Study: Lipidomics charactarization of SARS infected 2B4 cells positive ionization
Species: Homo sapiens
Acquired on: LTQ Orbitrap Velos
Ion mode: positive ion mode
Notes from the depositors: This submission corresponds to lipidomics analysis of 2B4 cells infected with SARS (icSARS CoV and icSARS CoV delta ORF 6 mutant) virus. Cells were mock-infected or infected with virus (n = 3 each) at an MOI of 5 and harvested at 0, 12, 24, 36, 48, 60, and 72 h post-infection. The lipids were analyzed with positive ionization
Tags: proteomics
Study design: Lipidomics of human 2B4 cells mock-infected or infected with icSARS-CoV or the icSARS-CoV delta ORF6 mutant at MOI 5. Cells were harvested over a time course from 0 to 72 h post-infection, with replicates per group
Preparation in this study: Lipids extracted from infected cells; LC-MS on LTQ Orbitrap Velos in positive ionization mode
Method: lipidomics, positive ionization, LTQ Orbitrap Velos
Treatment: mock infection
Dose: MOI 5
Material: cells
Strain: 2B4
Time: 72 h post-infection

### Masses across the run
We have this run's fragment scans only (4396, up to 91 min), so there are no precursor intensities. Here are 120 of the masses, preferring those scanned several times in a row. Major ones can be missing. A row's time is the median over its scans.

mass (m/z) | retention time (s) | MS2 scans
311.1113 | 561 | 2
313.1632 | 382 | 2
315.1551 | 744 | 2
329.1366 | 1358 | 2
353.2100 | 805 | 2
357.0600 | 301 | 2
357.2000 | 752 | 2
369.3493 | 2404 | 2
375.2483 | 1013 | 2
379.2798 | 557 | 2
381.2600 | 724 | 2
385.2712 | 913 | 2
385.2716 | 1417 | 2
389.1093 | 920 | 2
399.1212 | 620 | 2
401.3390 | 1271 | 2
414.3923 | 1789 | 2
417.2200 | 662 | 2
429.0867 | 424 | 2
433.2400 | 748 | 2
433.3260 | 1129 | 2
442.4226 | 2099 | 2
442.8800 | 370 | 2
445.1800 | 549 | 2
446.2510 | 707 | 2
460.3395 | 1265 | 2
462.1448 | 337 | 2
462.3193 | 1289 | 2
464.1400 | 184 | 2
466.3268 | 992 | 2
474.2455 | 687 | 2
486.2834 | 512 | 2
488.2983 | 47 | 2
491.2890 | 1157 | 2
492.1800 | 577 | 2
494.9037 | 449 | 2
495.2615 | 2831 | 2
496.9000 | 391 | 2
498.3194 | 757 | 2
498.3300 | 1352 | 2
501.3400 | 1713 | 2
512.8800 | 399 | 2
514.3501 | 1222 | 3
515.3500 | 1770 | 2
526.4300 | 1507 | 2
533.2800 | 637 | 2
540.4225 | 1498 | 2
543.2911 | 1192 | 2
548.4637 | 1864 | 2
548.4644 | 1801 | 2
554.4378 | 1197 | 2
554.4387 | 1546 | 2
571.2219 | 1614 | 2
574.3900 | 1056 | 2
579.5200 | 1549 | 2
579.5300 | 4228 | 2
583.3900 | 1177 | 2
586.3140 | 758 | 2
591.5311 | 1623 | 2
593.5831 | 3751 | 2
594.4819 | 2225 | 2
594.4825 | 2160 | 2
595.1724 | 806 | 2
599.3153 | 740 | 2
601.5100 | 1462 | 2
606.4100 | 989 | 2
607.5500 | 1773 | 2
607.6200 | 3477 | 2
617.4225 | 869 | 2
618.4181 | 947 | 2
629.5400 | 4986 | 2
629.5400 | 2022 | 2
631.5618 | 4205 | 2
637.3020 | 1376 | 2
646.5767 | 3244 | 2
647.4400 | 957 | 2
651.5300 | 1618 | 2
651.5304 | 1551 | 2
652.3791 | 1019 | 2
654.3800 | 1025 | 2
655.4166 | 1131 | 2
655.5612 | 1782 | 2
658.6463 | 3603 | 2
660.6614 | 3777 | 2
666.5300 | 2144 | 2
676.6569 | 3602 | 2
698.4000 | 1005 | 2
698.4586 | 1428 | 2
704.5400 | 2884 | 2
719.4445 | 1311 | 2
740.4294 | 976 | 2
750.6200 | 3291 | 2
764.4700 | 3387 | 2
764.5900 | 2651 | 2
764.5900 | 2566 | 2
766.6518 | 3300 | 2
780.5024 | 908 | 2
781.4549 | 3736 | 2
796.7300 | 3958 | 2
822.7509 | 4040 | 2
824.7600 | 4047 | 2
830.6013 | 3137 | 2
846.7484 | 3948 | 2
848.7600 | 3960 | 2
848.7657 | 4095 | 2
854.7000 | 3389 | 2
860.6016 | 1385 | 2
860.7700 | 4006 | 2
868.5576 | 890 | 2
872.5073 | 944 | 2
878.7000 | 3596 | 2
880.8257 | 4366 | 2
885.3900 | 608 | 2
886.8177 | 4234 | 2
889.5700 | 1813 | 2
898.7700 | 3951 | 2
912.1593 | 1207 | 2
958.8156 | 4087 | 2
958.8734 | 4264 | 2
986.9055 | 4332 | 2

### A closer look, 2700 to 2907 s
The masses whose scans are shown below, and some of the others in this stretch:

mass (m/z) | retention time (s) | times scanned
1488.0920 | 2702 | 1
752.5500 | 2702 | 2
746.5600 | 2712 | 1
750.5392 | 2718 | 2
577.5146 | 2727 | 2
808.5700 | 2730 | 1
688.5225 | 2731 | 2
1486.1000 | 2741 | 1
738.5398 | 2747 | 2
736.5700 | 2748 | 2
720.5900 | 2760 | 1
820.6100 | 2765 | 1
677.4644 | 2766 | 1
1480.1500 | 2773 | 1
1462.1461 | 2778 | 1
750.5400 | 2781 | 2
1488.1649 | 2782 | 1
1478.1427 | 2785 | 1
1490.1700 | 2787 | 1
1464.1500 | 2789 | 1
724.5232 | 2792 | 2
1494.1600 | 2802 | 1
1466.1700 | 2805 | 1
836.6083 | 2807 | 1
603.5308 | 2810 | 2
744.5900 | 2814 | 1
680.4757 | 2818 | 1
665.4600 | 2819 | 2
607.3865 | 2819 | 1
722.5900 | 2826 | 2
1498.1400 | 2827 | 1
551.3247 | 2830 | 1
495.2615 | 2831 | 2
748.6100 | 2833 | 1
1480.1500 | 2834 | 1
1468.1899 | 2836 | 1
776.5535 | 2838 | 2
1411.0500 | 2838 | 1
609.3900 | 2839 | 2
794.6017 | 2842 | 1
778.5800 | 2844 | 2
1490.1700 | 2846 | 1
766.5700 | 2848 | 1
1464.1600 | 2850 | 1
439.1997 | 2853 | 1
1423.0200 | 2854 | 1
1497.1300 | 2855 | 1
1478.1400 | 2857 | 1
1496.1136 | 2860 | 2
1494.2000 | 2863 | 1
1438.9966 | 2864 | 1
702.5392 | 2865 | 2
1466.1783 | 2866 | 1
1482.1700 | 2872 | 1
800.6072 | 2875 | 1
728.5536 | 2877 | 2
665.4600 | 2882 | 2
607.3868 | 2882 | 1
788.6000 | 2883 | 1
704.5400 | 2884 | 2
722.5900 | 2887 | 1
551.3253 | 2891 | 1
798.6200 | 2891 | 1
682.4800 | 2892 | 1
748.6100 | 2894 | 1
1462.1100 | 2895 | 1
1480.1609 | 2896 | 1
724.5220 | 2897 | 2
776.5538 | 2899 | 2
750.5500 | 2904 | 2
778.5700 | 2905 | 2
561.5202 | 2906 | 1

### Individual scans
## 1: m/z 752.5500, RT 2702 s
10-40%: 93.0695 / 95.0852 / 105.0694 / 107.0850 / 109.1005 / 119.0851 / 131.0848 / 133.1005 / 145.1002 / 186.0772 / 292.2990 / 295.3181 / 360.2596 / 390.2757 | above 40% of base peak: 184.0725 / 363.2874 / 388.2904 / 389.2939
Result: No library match. Formula: undetermined. By mass alone: 145.1002 C11H13+, 133.1005 C10H13+, 131.0848 C10H11+, 119.0851 C9H11+, 109.1005 C8H13+, 107.0850 C8H11+, 105.0694 C8H9+, 95.0852 C7H11+, 93.0695 C7H9+.

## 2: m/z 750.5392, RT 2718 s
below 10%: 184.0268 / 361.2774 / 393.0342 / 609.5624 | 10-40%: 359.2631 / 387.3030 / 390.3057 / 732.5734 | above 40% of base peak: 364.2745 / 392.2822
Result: Best ion formula, uncertain: C43H77NO7P+. A better scan would help confirm this.
Peak assignments:
387.3030 C29H39+

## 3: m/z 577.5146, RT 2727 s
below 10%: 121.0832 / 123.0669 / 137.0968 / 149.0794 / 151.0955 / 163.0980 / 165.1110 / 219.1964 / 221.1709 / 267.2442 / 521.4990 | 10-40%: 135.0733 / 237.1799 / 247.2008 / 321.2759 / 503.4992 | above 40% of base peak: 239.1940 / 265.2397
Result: Ion formula C37H69O4+; adduct and structure open. A better scan would help confirm this.

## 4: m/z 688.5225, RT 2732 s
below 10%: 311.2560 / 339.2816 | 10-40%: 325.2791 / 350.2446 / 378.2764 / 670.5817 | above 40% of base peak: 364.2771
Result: Ion formula C38H75NO7P+; adduct and structure open. A better scan would help confirm this.

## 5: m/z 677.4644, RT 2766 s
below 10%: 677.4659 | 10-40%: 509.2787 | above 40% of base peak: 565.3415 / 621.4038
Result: Best ion formula, uncertain: C43H66O4P+.
Peak assignments:
677.4659 precursor
621.4038 C39H58O4P+ (C4H8 lost)
565.3415 C35H50O4P+
509.2787 C31H42O4P+

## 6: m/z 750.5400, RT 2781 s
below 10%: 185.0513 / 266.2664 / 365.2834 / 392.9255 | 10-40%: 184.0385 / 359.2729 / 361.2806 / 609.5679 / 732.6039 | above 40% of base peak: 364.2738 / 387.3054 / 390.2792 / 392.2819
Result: Probably PE 38:4, C43H78NO8P, as [M+H-H2O]+.
Peak assignments:
365.2834 C26H37O+
359.2729 C27H35+
184.0385 C11H6NO2+

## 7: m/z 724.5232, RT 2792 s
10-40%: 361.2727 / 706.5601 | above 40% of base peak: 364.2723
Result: Best ion formula, uncertain: C41H75NO7P+. Class: Glycerophospholipids.
Peak assignments:
361.2727 C23H37O3+

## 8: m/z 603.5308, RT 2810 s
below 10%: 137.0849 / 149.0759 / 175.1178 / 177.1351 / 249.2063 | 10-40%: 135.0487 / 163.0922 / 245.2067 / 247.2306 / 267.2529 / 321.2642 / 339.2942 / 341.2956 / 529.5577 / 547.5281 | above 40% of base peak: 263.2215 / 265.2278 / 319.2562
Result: Best ion formula, uncertain: C39H71O4+. Some main peaks are unassigned, so the spectrum may be mixed.

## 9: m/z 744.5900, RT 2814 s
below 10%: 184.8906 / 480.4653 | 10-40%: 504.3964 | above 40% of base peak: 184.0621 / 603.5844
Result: Best ion formula, uncertain: C42H83NO7P+.

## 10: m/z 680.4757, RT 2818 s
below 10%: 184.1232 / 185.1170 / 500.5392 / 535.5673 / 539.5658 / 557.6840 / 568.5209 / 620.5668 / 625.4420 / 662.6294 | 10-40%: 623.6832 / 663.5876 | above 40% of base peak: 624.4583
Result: Best ion formula, uncertain: C42H67NO4P+. This ion alone may not settle the call.

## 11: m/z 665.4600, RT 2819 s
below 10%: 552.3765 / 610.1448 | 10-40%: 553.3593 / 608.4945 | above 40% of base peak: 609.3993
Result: Best ion formula, uncertain: C42H64O4P+. What was isolated is the M+2 isotope of that ion.

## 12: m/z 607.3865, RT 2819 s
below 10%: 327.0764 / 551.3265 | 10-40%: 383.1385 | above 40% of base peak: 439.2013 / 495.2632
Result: C38H56O4P+; most likely C38H55O4P as [M+H]+. No structure assigned.
Possible structures for C38H55O4P [M+H]+ (probability):
CC(C)(C)c1ccc(OP(=O)(Oc2ccc(C(C)(C)C)cc2C(C)(C)C)Oc2ccc(C(C)(C)C)cc2C(C)(C)C)cc1 (in silico) 16%
(2-tert-butylphenyl) bis(2,4-ditert-butylphenyl) phosphate, CC(C)(C)c1ccc(OP(=O)(Oc2ccccc2C(C)(C)C)Oc2ccc(C(C)(C)C)cc2C(C)(C)C)c(C(C)(C)C)c1 4%
other 80%
Peak assignments:
551.3265 C34H48O4P+ (C4H8 lost)
495.2632 C30H40O4P+
439.2013 C26H32O4P+
383.1385 C22H24O4P+
327.0764 C18H16O4P+

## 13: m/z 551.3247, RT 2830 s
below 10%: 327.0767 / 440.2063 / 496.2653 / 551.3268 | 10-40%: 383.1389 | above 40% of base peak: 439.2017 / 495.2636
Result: Tentatively bis(2,4-ditert-butylphenyl) phenyl phosphate, CC(C)(C)c1ccc(OP(=O)(Oc2ccccc2)Oc2ccc(C(C)(C)C)cc2C(C)(C)C)c(C(C)(C)C)c1 or a related isomer (C34H47O4P, [M+H]+).
Possible structures for C34H47O4P [M+H]+ (probability):
bis(2,4-ditert-butylphenyl) phenyl phosphate, CC(C)(C)c1ccc(OP(=O)(Oc2ccccc2)Oc2ccc(C(C)(C)C)cc2C(C)(C)C)c(C(C)(C)C)c1 34%
other 66%
Peak assignments:
551.3268 precursor
495.2636 C30H40O4P+ (C4H8 lost)
439.2017 C26H32O4P+
383.1389 C22H24O4P+

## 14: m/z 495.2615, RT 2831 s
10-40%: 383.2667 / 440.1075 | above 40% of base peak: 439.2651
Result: Ion formula C30H40O4P+; adduct and structure open. A better scan would help confirm this. Some main peaks are unassigned, so the spectrum may be mixed.

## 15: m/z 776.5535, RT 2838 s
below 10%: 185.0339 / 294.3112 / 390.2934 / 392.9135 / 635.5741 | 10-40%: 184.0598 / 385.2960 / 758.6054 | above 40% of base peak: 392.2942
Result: Best ion formula, uncertain: C45H79NO7P+. A better scan would help confirm this.
Peak assignments:
392.2942 C27H38NO+
385.2960 C25H39NO2+•
184.0598 C8H10NO4+

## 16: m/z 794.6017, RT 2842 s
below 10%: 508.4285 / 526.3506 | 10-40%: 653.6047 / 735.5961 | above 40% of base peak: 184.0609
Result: Best ion formula, uncertain: C46H85NO7P+.

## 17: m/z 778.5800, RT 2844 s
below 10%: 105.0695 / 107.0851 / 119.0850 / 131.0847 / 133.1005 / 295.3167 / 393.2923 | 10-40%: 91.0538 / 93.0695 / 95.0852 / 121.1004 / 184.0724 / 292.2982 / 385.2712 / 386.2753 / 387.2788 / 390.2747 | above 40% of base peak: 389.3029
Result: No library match. Formula: undetermined. By mass alone: 133.1005 C10H13+, 131.0847 C10H11+, 121.1004 C9H13+, 119.0850 C9H11+, 107.0851 C8H11+, 105.0695 C8H9+, 95.0852 C7H11+, 93.0695 C7H9+, 91.0538 C7H7+.

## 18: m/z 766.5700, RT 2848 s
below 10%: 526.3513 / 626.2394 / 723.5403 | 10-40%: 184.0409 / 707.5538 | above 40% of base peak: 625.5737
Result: Best ion formula, uncertain: C44H81NO7P+. A better scan would help confirm this.

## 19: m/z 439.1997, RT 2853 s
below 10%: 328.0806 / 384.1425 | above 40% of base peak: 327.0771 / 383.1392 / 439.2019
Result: C26H32O4P+; most likely C26H31O4P as [M+H]+. No structure assigned.
Peak assignments:
439.2019 precursor
383.1392 C22H24O4P+ (C4H8 lost)
327.0771 C18H16O4P+

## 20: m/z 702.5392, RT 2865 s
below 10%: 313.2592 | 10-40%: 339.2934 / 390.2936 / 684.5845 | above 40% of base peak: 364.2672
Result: Best ion formula, uncertain: C39H77NO7P+.

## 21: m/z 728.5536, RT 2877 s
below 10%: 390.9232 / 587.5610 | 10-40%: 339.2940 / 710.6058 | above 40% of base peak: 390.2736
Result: Best ion formula, uncertain: C41H79NO7P+. A better scan would help confirm this.
Peak assignments:
390.2736 C20H41NO4P+

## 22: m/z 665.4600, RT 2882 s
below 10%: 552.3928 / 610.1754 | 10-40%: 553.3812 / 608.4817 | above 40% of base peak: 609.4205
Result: Best ion formula, uncertain: C42H64O4P+. What was isolated is the M+2 isotope of that ion.

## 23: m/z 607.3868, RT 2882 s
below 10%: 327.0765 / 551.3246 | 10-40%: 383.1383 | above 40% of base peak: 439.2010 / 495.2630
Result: C38H56O4P+; most likely C38H55O4P as [M+H]+. No structure assigned. Class: Organic phosphoric acids and derivatives.
Possible structures for C38H55O4P [M+H]+ (probability):
CC(C)(C)c1ccc(OP(=O)(Oc2ccc(C(C)(C)C)cc2C(C)(C)C)Oc2ccc(C(C)(C)C)cc2C(C)(C)C)cc1 (in silico) 16%
(2-tert-butylphenyl) bis(2,4-ditert-butylphenyl) phosphate, CC(C)(C)c1ccc(OP(=O)(Oc2ccccc2C(C)(C)C)Oc2ccc(C(C)(C)C)cc2C(C)(C)C)c(C(C)(C)C)c1 4%
other 80%
Peak assignments:
495.2630 C30H40O4P+
439.2010 C26H32O4P+
383.1383 C22H24O4P+
327.0765 C18H16O4P+

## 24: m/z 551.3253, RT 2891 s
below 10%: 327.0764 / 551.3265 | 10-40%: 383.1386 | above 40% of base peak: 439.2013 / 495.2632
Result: C34H48O4P+; most likely C34H47O4P as [M+H]+. No structure assigned.
Possible structures for C34H47O4P [M+H]+ (probability):
bis(2,4-ditert-butylphenyl) phenyl phosphate, CC(C)(C)c1ccc(OP(=O)(Oc2ccccc2)Oc2ccc(C(C)(C)C)cc2C(C)(C)C)c(C(C)(C)C)c1 14%
CC(C)(C)c1ccc(OP(=O)(Oc2ccc(C(C)(C)C)cc2)Oc2ccc(C(C)(C)C)cc2C(C)(C)C)cc1 (in silico) 3%
other 83%
Peak assignments:
551.3265 precursor
495.2632 C30H40O4P+ (C4H8 lost)
439.2013 C26H32O4P+
383.1386 C22H24O4P+

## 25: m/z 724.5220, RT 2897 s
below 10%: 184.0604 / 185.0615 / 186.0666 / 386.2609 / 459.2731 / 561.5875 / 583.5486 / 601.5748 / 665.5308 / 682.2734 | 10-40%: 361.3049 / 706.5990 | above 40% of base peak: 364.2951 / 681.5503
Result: Best ion formula, uncertain: C41H75NO7P+. A better scan would help confirm this.

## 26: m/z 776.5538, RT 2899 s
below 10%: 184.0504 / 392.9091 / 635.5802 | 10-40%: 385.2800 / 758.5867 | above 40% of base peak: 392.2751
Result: Best ion formula, uncertain: C45H79NO7P+.

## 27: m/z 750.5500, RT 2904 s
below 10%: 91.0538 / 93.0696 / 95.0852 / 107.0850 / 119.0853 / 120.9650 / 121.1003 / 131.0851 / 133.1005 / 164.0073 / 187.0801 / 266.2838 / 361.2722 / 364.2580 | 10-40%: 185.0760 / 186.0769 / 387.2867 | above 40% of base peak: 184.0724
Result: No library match. Formula: undetermined. By mass alone: 133.1005 C10H13+, 119.0853 C9H11+, 107.0850 C8H11+, 95.0852 C7H11+.

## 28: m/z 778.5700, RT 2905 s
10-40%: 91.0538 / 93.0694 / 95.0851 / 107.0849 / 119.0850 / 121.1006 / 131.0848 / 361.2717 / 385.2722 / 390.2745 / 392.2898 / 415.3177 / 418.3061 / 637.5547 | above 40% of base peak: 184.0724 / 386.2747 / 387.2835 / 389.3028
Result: Best ion formula, uncertain: C45H81NO7P+.
Peak assignments:
637.5547 C43H73O3+
418.3061 C22H45NO4P+
415.3177 C27H43O3+
392.2898 C20H43NO4P+
390.2745 C20H41NO4P+
389.3028 C25H41O3+
385.2722 C25H37O3+
361.2717 C23H37O3+
184.0724 C5H15NO4P+
131.0848 C10H11+
121.1006 C9H13+
119.0850 C9H11+
107.0849 C8H11+
95.0851 C7H11+
93.0694 C7H9+
91.0538 C7H7+

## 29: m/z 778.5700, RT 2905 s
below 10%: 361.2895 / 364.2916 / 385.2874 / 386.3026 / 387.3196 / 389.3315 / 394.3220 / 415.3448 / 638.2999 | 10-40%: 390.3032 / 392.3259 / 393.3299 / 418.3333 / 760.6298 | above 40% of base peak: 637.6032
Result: Best ion formula, uncertain: C45H81NO7P+. A better scan would help confirm this.

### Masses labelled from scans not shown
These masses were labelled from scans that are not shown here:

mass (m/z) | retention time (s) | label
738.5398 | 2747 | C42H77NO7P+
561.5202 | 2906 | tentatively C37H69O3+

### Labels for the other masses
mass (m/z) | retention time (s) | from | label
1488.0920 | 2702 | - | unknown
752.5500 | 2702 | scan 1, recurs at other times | unknown (perhaps background, or a peak's tail)
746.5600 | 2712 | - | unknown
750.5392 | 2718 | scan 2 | tentatively C43H77NO7P+
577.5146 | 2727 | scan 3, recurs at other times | probably C37H69O4+ (perhaps background, or a peak's tail)
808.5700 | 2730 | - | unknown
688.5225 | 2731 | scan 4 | probably C38H75NO7P+
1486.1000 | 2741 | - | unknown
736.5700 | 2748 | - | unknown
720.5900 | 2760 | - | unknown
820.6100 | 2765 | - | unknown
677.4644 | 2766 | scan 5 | tentatively C43H66O4P+
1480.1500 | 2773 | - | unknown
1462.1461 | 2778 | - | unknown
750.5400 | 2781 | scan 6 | likely PE 38:4, C43H78NO8P [M+H-H2O]+
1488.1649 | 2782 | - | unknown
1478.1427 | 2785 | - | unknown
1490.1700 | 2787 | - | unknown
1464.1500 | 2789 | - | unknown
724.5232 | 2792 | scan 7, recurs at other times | tentatively C41H75NO7P+ (perhaps background, or a peak's tail)
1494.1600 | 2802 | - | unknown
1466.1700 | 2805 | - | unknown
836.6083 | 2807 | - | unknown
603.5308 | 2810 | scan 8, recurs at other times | tentatively C39H71O4+ (the spectrum may be mixed) (perhaps background, or a peak's tail)
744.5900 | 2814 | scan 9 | tentatively C42H83NO7P+
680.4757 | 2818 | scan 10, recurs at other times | tentatively C42H67NO4P+ (perhaps background, or a peak's tail)
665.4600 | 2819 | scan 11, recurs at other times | perhaps an isotope peak of C42H64O4P+ (perhaps background, or a peak's tail)
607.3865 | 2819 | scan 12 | probably C38H55O4P [M+H]+
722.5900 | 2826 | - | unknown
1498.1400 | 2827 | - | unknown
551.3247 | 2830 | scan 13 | tentatively bis(2,4-ditert-butylphenyl) phenyl phosphate or an isomer, C34H47O4P [M+H]+, usually a lab contaminant
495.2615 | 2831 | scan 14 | probably C30H40O4P+ (the spectrum may be mixed)
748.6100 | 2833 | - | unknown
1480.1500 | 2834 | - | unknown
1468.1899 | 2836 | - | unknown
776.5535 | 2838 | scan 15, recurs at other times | tentatively C45H79NO7P+ (perhaps background, or a peak's tail)
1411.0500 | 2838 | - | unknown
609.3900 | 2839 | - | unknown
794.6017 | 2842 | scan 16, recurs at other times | tentatively C46H85NO7P+ (perhaps background, or a peak's tail)
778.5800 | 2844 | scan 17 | unknown
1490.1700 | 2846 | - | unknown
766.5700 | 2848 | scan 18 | tentatively C44H81NO7P+
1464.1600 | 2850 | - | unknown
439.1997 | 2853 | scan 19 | probably C26H31O4P [M+H]+
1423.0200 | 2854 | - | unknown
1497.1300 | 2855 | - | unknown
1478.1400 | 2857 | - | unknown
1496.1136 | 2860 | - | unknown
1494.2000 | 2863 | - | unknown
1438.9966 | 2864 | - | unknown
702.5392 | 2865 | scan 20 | tentatively C39H77NO7P+
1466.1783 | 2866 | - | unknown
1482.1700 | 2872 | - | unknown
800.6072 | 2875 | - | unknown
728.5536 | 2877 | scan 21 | tentatively C41H79NO7P+
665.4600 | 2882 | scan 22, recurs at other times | perhaps an isotope peak of C42H64O4P+ (perhaps background, or a peak's tail)
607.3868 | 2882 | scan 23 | probably C38H55O4P [M+H]+
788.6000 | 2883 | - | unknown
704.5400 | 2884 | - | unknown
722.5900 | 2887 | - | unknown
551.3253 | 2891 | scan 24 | probably C34H47O4P [M+H]+
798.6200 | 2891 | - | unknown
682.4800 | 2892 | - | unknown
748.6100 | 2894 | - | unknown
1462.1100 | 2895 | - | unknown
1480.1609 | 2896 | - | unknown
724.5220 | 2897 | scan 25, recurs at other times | tentatively C41H75NO7P+ (perhaps background, or a peak's tail)
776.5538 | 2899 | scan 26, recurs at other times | tentatively C45H79NO7P+ (perhaps background, or a peak's tail)
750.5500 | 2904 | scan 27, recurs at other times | unknown (perhaps background, or a peak's tail)
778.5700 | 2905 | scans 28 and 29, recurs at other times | tentatively C45H81NO7P+ (perhaps background, or a peak's tail)